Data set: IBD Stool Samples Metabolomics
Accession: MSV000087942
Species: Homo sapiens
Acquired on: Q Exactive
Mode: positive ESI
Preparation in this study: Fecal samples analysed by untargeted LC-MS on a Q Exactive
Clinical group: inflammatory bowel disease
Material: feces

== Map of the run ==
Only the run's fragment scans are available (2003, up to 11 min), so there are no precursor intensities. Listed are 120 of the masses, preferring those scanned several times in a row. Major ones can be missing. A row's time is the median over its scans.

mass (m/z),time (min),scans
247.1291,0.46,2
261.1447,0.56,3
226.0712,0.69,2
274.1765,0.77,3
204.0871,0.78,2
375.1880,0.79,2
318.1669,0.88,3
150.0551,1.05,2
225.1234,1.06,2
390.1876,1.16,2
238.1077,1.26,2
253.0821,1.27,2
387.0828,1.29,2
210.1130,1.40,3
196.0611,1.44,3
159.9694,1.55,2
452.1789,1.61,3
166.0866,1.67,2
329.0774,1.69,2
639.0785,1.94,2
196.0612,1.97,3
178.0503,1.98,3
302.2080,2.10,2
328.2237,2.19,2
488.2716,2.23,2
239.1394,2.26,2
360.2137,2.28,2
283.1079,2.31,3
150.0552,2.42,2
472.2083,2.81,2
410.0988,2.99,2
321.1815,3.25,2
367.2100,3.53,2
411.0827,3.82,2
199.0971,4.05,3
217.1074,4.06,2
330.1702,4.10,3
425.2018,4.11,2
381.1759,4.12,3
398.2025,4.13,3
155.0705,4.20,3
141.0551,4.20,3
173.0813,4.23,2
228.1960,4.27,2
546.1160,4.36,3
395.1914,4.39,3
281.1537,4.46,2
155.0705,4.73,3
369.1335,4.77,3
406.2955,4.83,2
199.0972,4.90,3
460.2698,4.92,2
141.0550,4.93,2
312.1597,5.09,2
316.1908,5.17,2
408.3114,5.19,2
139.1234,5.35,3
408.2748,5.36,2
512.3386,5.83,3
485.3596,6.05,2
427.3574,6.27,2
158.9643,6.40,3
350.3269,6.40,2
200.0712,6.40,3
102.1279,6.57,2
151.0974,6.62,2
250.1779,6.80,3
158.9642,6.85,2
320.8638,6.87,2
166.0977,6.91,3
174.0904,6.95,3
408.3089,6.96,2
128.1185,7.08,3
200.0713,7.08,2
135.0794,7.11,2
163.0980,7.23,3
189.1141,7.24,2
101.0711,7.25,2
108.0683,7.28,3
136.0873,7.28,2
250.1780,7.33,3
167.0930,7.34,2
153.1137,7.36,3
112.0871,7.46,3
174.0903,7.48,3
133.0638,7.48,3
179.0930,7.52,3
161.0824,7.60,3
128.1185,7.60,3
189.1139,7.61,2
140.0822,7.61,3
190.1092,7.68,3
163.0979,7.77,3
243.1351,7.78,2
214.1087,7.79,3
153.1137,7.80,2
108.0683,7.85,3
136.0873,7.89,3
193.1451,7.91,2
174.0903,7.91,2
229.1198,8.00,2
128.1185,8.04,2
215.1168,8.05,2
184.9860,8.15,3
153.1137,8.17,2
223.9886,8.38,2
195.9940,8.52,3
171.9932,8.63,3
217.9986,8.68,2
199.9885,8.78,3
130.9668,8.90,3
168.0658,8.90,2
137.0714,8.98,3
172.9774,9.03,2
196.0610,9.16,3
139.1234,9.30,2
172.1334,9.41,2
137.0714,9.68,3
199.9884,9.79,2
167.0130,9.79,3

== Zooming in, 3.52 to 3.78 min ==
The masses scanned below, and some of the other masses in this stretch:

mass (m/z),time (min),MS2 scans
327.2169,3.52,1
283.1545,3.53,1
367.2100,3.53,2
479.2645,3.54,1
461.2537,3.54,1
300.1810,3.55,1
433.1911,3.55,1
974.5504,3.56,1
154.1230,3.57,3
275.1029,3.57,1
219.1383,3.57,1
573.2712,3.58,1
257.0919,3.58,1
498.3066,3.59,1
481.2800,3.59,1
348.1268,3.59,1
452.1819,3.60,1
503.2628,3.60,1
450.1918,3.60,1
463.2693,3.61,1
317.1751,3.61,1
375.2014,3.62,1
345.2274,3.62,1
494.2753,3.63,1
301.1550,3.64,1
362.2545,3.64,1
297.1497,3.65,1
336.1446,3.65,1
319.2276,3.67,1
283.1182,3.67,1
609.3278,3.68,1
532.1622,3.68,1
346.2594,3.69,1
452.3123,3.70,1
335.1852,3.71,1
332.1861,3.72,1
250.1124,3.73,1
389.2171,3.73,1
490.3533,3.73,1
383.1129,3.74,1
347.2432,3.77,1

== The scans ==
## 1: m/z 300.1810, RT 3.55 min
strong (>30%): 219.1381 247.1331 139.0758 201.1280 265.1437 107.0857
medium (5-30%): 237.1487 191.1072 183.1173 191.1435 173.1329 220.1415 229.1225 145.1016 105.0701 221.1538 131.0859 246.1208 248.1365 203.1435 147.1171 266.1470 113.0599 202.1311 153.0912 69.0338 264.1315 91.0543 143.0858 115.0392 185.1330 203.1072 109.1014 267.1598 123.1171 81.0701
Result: Ion formula C15H26NO5+; adduct and structure open.
Peak formulas, by exact mass: 265.1437: C15H21O4+ (H2O + NH3 lost); 247.1331: C15H19O3+ (2 H2O + NH3 lost); 237.1487: C14H21O3+ (CH5NO2 lost); 229.1225: C15H17O2+; 221.1538: C14H21O2+ (CH5NO3 lost); 219.1381: C14H19O2+; 203.1435: C14H19O+; 203.1072: C13H15O2+; 201.1280: C14H17O+; 191.1435: C13H19O+; 191.1072: C12H15O2+; 185.1330: C14H17+; 183.1173: C14H15+; 173.1329: C13H17+; 153.0912: C9H13O2+; 147.1171: C11H15+; 145.1016: C11H13+; 143.0858: C11H11+; 139.0758: C8H11O2+; 131.0859: C10H11+; 123.1171: C9H15+; 115.0392: C5H7O3+; 113.0599: C6H9O2+; 109.1014: C8H13+; 107.0857: C8H11+; 105.0701: C8H9+; 91.0543: C7H7+; 81.0701: C6H9+; 69.0338: C4H5O+

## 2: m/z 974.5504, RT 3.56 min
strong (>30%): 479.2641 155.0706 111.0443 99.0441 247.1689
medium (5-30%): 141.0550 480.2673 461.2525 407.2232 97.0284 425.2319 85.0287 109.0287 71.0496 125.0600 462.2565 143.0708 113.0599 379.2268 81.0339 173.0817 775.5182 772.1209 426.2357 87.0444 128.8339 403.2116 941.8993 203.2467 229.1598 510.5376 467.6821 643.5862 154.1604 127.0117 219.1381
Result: By mass alone: 173.0817 C8H13O4+, 155.0706 C8H11O3+, 143.0708 C7H11O3+, 141.0550 C7H9O3+, 125.0600 C7H9O2+, 113.0599 C6H9O2+, 111.0443 C6H7O2+, 109.0287 C6H5O2+, 99.0441 C5H7O2+, 97.0284 C5H5O2+, 87.0444 C4H7O2+, 85.0287 C4H5O2+, 81.0339 C5H5O+, 71.0496 C4H7O+. No confident formula. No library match.

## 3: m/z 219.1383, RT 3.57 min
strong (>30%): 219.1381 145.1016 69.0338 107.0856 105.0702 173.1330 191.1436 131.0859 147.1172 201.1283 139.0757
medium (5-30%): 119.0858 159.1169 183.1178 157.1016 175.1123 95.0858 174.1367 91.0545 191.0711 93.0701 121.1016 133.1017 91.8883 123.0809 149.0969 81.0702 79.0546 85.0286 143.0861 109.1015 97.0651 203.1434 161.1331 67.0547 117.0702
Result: Ion formula C14H19O2+; adduct and structure open.
Peak formulas, by exact mass: 219.1381: C14H19O2+ precursor; 201.1283: C14H17O+ (H2O lost); 191.1436: C13H19O+ (CO lost); 183.1178: C14H15+ (2 H2O lost); 175.1123: C12H15O+ (C2H4O lost); 173.1330: C13H17+ (CH2O2 lost); 161.1331: C12H17+ (C2H2O2 lost); 159.1169: C12H15+ (C2H4O2 lost); 157.1016: C12H13+ (C2H6O2 lost); 149.0969: C10H13O+ (C4H6O lost); 147.1172: C11H15+ (C3H4O2 lost); 145.1016: C11H13+ (C3H6O2 lost); 143.0861: C11H11+ (C3H8O2 lost); 139.0757: C8H11O2+ (C6H8 lost); 133.1017: C10H13+ (C4H6O2 lost); 131.0859: C10H11+ (C4H8O2 lost); 123.0809: C8H11O+ (C6H8O lost); 121.1016: C9H13+ (C5H6O2 lost); 119.0858: C9H11+; 117.0702: C9H9+; 109.1015: C8H13+; 107.0856: C8H11+; 105.0702: C8H9+; 97.0651: C6H9O+; 95.0858: C7H11+; 93.0701: C7H9+; 91.0545: C7H7+; 85.0286: C4H5O2+; 81.0702: C6H9+; 79.0546: C6H7+; 69.0338: C4H5O+; 67.0547: C5H7+

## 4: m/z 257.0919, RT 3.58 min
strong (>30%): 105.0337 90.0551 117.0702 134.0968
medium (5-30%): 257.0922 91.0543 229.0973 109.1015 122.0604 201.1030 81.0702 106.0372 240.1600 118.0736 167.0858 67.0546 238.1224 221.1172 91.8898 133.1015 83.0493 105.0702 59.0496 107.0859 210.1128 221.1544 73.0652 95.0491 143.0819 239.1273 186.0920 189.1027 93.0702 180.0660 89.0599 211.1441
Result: Precursor loses CO to 229.0973. Candidate ion formulas, none certain: C14H13N2O3+, score 0.52. The first would be C14H12N2O3 as [M+H]+. Under C14H13N2O3+: assigned ions: 229.0973 C13H13N2O2+, 201.1030 C12H13N2O+, 186.0920 C12H12NO+, 180.0660 C9H10NO3+, 167.0858 C13H11+, 122.0604 C7H8NO+, 117.0702 C9H9+, 105.0702 C8H9+, 105.0337 C7H5O+, 95.0491 C6H7O+, 93.0702 C7H9+, 91.0543 C7H7+, 83.0493 C5H7O+, 81.0702 C6H9+, 67.0546 C5H7+, 59.0496 C3H7O+. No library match.

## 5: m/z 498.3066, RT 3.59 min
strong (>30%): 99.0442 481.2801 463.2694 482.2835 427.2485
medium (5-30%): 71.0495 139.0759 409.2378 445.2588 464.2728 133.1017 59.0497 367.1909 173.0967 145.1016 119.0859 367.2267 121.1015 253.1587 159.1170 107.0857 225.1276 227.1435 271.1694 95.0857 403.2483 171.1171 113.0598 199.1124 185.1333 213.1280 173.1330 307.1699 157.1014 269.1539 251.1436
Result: Likely formula C26H40O8 ([M+NH4]+, ion C26H44NO8+).
Peak formulas, by exact mass: 481.2801: C26H41O8+ (NH3 lost); 463.2694: C26H39O7+ (H2O + NH3 lost); 445.2588: C26H37O6+ (2 H2O + NH3 lost); 427.2485: C26H35O5+; 409.2378: C26H33O4+; 403.2483: C24H35O5+; 367.2267: C24H31O3+; 367.1909: C23H27O4+; 271.1694: C18H23O2+; 269.1539: C18H21O2+; 253.1587: C18H21O+; 251.1436: C18H19O+; 227.1435: C16H19O+; 225.1276: C16H17O+; 213.1280: C15H17O+; 199.1124: C14H15O+; 185.1333: C14H17+; 173.1330: C13H17+; 173.0967: C12H13O+; 171.1171: C13H15+; 159.1170: C12H15+; 157.1014: C12H13+; 145.1016: C11H13+; 139.0759: C8H11O2+; 133.1017: C10H13+; 121.1015: C9H13+; 119.0859: C9H11+; 113.0598: C6H9O2+; 107.0857: C8H11+; 99.0442: C5H7O2+; 95.0857: C7H11+; 71.0495: C4H7O+; 59.0497: C3H7O+

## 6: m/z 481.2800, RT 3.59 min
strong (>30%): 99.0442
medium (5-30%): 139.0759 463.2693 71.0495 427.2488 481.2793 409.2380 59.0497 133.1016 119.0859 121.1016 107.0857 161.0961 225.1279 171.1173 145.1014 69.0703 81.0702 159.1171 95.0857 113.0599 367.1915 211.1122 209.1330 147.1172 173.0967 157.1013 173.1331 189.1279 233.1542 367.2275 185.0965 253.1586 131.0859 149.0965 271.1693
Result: Elutes with scan 5, and together they fit one molecule, C26H40O8, as [M+NH4]+ there and [M+H]+ here. The ion is then C26H41O8+.
Peak formulas, by exact mass: 481.2793: C26H41O8+ precursor; 463.2693: C26H39O7+ (H2O lost); 427.2488: C26H35O5+ (3 H2O lost); 409.2380: C26H33O4+; 367.2275: C24H31O3+; 367.1915: C23H27O4+; 271.1693: C18H23O2+; 253.1586: C18H21O+; 233.1542: C15H21O2+; 225.1279: C16H17O+; 211.1122: C15H15O+; 209.1330: C16H17+; 189.1279: C13H17O+; 185.0965: C13H13O+; 173.1331: C13H17+; 173.0967: C12H13O+; 171.1173: C13H15+; 161.0961: C11H13O+; 159.1171: C12H15+; 157.1013: C12H13+; 149.0965: C10H13O+; 147.1172: C11H15+; 145.1014: C11H13+; 139.0759: C8H11O2+; 133.1016: C10H13+; 131.0859: C10H11+; 121.1016: C9H13+; 119.0859: C9H11+; 113.0599: C6H9O2+; 107.0857: C8H11+; 99.0442: C5H7O2+; 95.0857: C7H11+; 81.0702: C6H9+; 71.0495: C4H7O+; 69.0703: C5H9+; 59.0497: C3H7O+

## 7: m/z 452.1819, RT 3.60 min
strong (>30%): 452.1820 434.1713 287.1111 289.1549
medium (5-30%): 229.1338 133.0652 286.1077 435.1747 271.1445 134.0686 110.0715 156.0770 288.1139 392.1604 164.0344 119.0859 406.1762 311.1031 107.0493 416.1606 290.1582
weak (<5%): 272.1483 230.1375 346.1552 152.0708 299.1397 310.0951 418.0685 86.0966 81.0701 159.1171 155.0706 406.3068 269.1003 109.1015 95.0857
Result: Ion formula C24H26N3O6+; adduct and structure open.
Peak formulas, by exact mass: 452.1820: C24H26N3O6+ precursor; 434.1713: C24H24N3O5+ (H2O lost); 416.1606: C24H22N3O4+ (2 H2O lost); 406.1762: C23H24N3O4+ (CH2O2 lost); 392.1604: C22H22N3O4+ (C2H4O2 lost); 346.1552: C21H20N3O2+; 311.1031: C17H15N2O4+; 299.1397: C17H19N2O3+; 289.1549: C16H21N2O3+; 287.1111: C11H17N3O6+•; 286.1077: C16H16NO4+; 271.1445: C16H19N2O2+; 229.1338: C14H17N2O+; 164.0344: C8H6NO3+; 159.1171: C12H15+; 156.0770: C6H10N3O2+; 155.0706: C8H11O3+; 152.0708: C8H10NO2+; 133.0652: C9H9O+; 119.0859: C9H11+; 110.0715: C5H8N3+; 109.1015: C8H13+; 107.0493: C7H7O+; 95.0857: C7H11+; 86.0966: C5H12N+; 81.0701: C6H9+

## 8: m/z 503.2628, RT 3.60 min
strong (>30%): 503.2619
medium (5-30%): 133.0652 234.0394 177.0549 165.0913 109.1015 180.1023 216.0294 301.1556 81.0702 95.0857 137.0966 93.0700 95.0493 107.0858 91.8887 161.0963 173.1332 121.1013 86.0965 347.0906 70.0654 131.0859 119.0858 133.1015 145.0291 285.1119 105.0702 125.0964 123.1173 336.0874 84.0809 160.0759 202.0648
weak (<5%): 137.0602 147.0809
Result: Comes out with scan 5, and the two masses fit one molecule, C26H40O8, as [M+NH4]+ there and [M+Na]+ here. Without that clue: By mass alone: 173.1332 C13H17+, 137.0966 C9H13O+, 137.0602 C8H9O2+, 133.1015 C10H13+, 131.0859 C10H11+, 125.0964 C8H13O+, 123.1173 C9H15+, 121.1013 C9H13+, 119.0858 C9H11+, 109.1015 C8H13+, 107.0858 C8H11+, 105.0702 C8H9+, 95.0857 C7H11+, 95.0493 C6H7O+, 93.0700 C7H9+, 86.0965 C5H12N+, 84.0809 C5H10N+, 81.0702 C6H9+, 70.0654 C4H8N+. No confident formula. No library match.

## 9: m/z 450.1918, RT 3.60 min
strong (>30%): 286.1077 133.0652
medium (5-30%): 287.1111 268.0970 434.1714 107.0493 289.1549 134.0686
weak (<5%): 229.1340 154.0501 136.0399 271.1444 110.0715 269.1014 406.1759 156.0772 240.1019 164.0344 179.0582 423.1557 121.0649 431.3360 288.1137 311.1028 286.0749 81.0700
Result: By mass alone: 107.0493 C7H7O+. Candidate ion formulas, none certain: C18H32N3O8S+, score 0.08. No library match.

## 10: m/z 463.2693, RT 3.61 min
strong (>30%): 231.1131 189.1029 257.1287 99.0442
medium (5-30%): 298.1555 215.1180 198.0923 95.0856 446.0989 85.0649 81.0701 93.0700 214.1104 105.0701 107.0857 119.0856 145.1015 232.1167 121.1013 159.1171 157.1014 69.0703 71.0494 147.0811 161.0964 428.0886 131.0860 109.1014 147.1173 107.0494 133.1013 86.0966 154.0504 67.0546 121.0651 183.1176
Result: By mass alone: 159.1171 C12H15+, 157.1014 C12H13+, 154.0504 C7H8NO3+, 147.1173 C11H15+, 145.1015 C11H13+, 133.1013 C10H13+, 131.0860 C10H11+, 121.1013 C9H13+, 121.0651 C8H9O+, 119.0856 C9H11+, 109.1014 C8H13+, 107.0857 C8H11+, 107.0494 C7H7O+, 105.0701 C8H9+, 99.0442 C5H7O2+, 95.0856 C7H11+, 93.0700 C7H9+, 86.0966 C5H12N+, 85.0649 C5H9O+, 81.0701 C6H9+, 71.0494 C4H7O+, 69.0703 C5H9+, 67.0546 C5H7+. No confident formula. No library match.

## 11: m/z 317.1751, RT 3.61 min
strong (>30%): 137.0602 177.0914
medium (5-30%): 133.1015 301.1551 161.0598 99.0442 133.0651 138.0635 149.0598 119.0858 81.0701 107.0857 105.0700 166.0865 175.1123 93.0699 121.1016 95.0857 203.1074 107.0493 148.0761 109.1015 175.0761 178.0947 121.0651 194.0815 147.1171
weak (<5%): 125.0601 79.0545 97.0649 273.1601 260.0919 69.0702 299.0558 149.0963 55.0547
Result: Likely formula C19H24O4 ([M+H]+, ion C19H25O4+).
Peak formulas, by exact mass: 203.1074: C13H15O2+; 177.0914: C11H13O2+; 175.1123: C12H15O+; 175.0761: C11H11O2+; 161.0598: C10H9O2+; 149.0598: C9H9O2+; 147.1171: C11H15+; 137.0602: C8H9O2+; 133.1015: C10H13+; 133.0651: C9H9O+; 125.0601: C7H9O2+; 121.1016: C9H13+; 121.0651: C8H9O+; 119.0858: C9H11+; 109.1015: C8H13+; 107.0857: C8H11+; 107.0493: C7H7O+; 105.0700: C8H9+; 99.0442: C5H7O2+; 95.0857: C7H11+; 93.0699: C7H9+; 81.0701: C6H9+; 79.0545: C6H7+

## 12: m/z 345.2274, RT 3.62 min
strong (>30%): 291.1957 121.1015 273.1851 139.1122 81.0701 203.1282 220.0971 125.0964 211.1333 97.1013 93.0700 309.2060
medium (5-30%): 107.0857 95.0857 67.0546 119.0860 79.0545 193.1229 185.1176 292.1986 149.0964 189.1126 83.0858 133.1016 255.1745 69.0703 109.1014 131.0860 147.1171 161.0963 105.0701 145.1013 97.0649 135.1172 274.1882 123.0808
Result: Likely formula C18H32O6 ([M+H]+, ion C18H33O6+).
Peak formulas, by exact mass: 309.2060: C18H29O4+ (2 H2O lost); 291.1957: C18H27O3+ (3 H2O lost); 273.1851: C18H25O2+; 255.1745: C18H23O+; 211.1333: C12H19O3+; 203.1282: C10H19O4+; 189.1126: C9H17O4+; 185.1176: C10H17O3+; 161.0963: C11H13O+; 149.0964: C10H13O+; 147.1171: C11H15+; 145.1013: C11H13+; 139.1122: C9H15O+; 135.1172: C10H15+; 133.1016: C10H13+; 131.0860: C10H11+; 125.0964: C8H13O+; 123.0808: C8H11O+; 121.1015: C9H13+; 119.0860: C9H11+; 109.1014: C8H13+; 107.0857: C8H11+; 105.0701: C8H9+; 97.1013: C7H13+; 97.0649: C6H9O+; 95.0857: C7H11+; 93.0700: C7H9+; 83.0858: C6H11+; 81.0701: C6H9+; 79.0545: C6H7+; 69.0703: C5H9+; 67.0546: C5H7+
Candidates for C18H32O6 [M+H]+, with the chance of each: 0.13 delta14-9-PhytoF, CCC(O)C=CC(O)C1CC(O)C(CCCCCCCC(=O)O)O1; 0.08 FA 18:2+4O, CCC(O)C1CC(O)C(C=CC(O)CCCCCCCC(=O)O)O1; 0.06 delta10-13-PhytoF, CCC1OC(C(O)C=CC(O)CCCCCCCC(=O)O)CC1O; 0.04 delta14-10-PhytoF, CCC(O)C=CC1OC(C(O)CCCCCCCC(=O)O)CC1O; 0.69 other

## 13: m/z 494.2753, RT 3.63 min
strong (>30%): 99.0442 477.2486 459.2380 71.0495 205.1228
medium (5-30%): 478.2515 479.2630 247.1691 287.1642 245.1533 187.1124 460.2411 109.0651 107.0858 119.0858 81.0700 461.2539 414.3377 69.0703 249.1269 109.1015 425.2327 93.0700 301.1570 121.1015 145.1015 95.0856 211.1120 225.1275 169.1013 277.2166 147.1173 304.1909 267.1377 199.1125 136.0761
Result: Likely formula C26H36O8 ([M+NH4]+, ion C26H40NO8+).
Peak formulas, by exact mass: 477.2486: C26H37O8+ (NH3 lost); 459.2380: C26H35O7+ (H2O + NH3 lost); 304.1909: C18H26NO3+; 287.1642: C18H23O3+; 277.2166: C18H29O2+; 267.1377: C18H19O2+; 247.1691: C16H23O2+; 245.1533: C16H21O2+; 225.1275: C16H17O+; 211.1120: C15H15O+; 205.1228: C13H17O2+; 199.1125: C14H15O+; 187.1124: C13H15O+; 169.1013: C13H13+; 147.1173: C11H15+; 145.1015: C11H13+; 121.1015: C9H13+; 119.0858: C9H11+; 109.1015: C8H13+; 109.0651: C7H9O+; 107.0858: C8H11+; 99.0442: C5H7O2+; 95.0856: C7H11+; 93.0700: C7H9+; 81.0700: C6H9+; 71.0495: C4H7O+; 69.0703: C5H9+

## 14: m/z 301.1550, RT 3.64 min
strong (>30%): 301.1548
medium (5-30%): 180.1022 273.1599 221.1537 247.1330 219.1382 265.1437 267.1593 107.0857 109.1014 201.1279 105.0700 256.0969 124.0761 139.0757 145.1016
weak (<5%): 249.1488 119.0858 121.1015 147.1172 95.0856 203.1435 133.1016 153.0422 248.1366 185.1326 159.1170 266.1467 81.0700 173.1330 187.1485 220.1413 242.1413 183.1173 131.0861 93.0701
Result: Ion formula C17H21N2O3+; adduct and structure open. This scan alone may not settle the call.
Peak formulas, by exact mass: 301.1548: C17H21N2O3+ precursor; 273.1599: C16H21N2O2+ (CO lost); 256.0969: C15H14NO3+ (C2H7N lost); 247.1330: C15H19O3+ (C2H2N2 lost); 242.1413: C15H18N2O+•; 219.1382: C14H19O2+ (C3H2N2O lost); 203.1435: C14H19O+ (C3H2N2O2 lost); 201.1279: C14H17O+; 187.1485: C14H19+; 185.1326: C14H17+; 183.1173: C14H15+; 180.1022: C10H14NO2+; 173.1330: C13H17+; 159.1170: C12H15+; 153.0422: C7H7NO3+•; 147.1172: C11H15+; 145.1016: C11H13+; 139.0757: C8H11O2+; 133.1016: C10H13+; 131.0861: C10H11+; 124.0761: C7H10NO+; 121.1015: C9H13+; 119.0858: C9H11+; 109.1014: C8H13+; 107.0857: C8H11+; 105.0700: C8H9+; 95.0856: C7H11+; 93.0701: C7H9+; 81.0700: C6H9+

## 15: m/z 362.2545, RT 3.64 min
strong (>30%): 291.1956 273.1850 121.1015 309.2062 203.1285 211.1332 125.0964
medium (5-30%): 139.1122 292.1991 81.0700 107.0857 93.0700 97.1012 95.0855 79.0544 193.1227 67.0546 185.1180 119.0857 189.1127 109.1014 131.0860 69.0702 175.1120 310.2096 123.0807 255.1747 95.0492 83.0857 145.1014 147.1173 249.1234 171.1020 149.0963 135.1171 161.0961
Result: Comes out with scan 12, and together they fit one molecule, C18H32O6, as [M+H]+ there and [M+NH4]+ here. So this ion is probably C18H36NO6+.
Peak formulas, by exact mass: 309.2062: C18H29O4+ (2 H2O + NH3 lost); 291.1956: C18H27O3+; 273.1850: C18H25O2+; 203.1285: C10H19O4+; 193.1227: C12H17O2+; 189.1127: C9H17O4+; 185.1180: C10H17O3+; 175.1120: C12H15O+; 171.1020: C9H15O3+; 161.0961: C11H13O+; 149.0963: C10H13O+; 147.1173: C11H15+; 145.1014: C11H13+; 139.1122: C9H15O+; 135.1171: C10H15+; 131.0860: C10H11+; 125.0964: C8H13O+; 123.0807: C8H11O+; 121.1015: C9H13+; 119.0857: C9H11+; 109.1014: C8H13+; 107.0857: C8H11+; 97.1012: C7H13+; 95.0855: C7H11+; 95.0492: C6H7O+; 93.0700: C7H9+; 83.0857: C6H11+; 81.0700: C6H9+; 79.0544: C6H7+; 69.0702: C5H9+; 67.0546: C5H7+
Candidates for C18H32O6 [M+NH4]+, with the chance of each: 0.15 delta14-10-PhytoF, CCC(O)C=CC1OC(C(O)CCCCCCCC(=O)O)CC1O; 0.07 delta14-9-PhytoF, CCC(O)C=CC(O)C1CC(O)C(CCCCCCCC(=O)O)O1; 0.04 FA 18:2+4O, CCC(O)C1CC(O)C(C=CC(O)CCCCCCCC(=O)O)O1; 0.03 9-hydroxy-10-oxooctadecanedioic acid, O=C(O)CCCCCCCC(=O)C(O)CCCCCCCC(=O)O; 0.71 other

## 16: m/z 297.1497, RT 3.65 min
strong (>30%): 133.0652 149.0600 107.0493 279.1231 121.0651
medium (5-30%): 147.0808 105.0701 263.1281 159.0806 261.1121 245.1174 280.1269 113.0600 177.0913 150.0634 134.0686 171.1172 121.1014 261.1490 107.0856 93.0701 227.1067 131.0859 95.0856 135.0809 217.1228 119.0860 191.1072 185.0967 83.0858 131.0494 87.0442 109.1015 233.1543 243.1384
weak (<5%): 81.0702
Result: By mass alone: 171.1172 C13H15+, 135.0809 C9H11O+, 131.0859 C10H11+, 121.1014 C9H13+, 121.0651 C8H9O+, 119.0860 C9H11+, 113.0600 C6H9O2+, 109.1015 C8H13+, 107.0856 C8H11+, 107.0493 C7H7O+, 105.0701 C8H9+, 95.0856 C7H11+, 93.0701 C7H9+, 87.0442 C4H7O2+, 83.0858 C6H11+. Candidate ion formulas, none certain: C19H21O3+, score 0.15. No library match.

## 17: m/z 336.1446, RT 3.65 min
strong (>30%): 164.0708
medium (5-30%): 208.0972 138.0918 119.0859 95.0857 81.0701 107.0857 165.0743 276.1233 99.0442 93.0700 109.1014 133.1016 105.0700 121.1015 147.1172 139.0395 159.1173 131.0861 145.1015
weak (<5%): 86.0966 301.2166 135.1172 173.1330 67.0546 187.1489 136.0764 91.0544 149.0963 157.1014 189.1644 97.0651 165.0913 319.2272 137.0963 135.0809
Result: Best ion formula, uncertain: C17H22NO6+.
Peak formulas, by exact mass: 276.1233: C15H18NO4+ (C2H4O2 lost); 208.0972: C11H14NO3+; 173.1330: C13H17+; 164.0708: C9H10NO2+; 159.1173: C12H15+; 147.1172: C11H15+; 145.1015: C11H13+; 139.0395: C7H7O3+; 138.0918: C8H12NO+; 135.1172: C10H15+; 133.1016: C10H13+; 131.0861: C10H11+; 121.1015: C9H13+; 119.0859: C9H11+; 109.1014: C8H13+; 107.0857: C8H11+; 105.0700: C8H9+; 99.0442: C5H7O2+; 95.0857: C7H11+; 93.0700: C7H9+; 86.0966: C5H12N+; 81.0701: C6H9+

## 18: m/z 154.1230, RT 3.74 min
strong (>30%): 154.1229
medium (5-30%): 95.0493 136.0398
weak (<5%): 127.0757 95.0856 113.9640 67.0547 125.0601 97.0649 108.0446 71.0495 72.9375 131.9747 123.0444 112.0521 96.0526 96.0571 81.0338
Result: Ion formula C9H16NO+; adduct and structure open.
Peak formulas, by exact mass: 154.1229: C9H16NO+ precursor; 97.0649: C6H9O+ (C3H7N lost); 95.0856: C7H11+ (C2H5NO lost); 95.0493: C6H7O+ (C3H9N lost); 71.0495: C4H7O+ (C5H9N lost); 67.0547: C5H7+ (C4H9NO lost)

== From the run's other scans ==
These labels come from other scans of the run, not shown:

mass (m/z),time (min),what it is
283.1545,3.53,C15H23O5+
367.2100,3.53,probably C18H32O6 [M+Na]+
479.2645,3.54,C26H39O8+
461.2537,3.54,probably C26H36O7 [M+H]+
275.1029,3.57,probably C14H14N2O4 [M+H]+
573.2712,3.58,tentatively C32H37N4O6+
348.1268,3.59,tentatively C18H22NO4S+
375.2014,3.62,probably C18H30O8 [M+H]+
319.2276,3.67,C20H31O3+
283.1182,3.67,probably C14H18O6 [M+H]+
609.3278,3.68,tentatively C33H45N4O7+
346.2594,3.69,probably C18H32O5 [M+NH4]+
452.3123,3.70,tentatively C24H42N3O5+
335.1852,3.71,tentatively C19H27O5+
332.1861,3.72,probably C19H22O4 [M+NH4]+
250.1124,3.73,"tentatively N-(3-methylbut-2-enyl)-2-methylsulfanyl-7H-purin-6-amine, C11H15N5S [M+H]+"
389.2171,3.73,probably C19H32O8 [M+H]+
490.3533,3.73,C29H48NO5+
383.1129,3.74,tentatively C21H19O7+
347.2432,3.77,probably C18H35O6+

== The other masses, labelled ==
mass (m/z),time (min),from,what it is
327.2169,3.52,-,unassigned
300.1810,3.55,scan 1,C15H26NO5+
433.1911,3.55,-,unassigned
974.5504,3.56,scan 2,unassigned
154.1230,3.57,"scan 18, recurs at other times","C9H16NO+ (perhaps background, or a peak's tail)"
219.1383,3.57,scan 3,C14H19O2+
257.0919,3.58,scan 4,unassigned
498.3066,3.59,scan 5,probably C26H40O8 [M+NH4]+
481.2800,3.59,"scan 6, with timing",probably [M+H]+ of the molecule that gives 498.3066 (C26H40O8)
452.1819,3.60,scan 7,C24H26N3O6+
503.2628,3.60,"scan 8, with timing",probably [M+Na]+ of the molecule that gives 498.3066 (C26H40O8)
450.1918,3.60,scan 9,unassigned
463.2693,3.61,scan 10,unassigned
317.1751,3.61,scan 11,probably C19H24O4 [M+H]+
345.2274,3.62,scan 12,probably C18H32O6 [M+H]+
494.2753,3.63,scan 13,probably C26H36O8 [M+NH4]+
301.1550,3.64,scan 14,probably C17H21N2O3+
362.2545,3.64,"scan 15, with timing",probably [M+NH4]+ of the molecule that gives 345.2274 (C18H32O6)
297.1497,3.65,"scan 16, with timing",probably [M+H-H2O]+ of the molecule that gives 332.1861 (C19H22O4)
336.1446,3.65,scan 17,tentatively C17H22NO6+
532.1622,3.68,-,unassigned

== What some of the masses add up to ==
- At 3.59 min, 3 masses probably come from one molecule, C26H40O8: 498.3066 [M+NH4]+, 481.2800 [M+H]+ and 503.2628 [M+Na]+.
- At 3.62 min, 2 masses probably come from one molecule, C18H32O6: 345.2274 [M+H]+ and 362.2545 [M+NH4]+.
- At 3.72 min, 2 masses probably come from one molecule, C19H22O4: 332.1861 [M+NH4]+ and 297.1497 [M+H-H2O]+.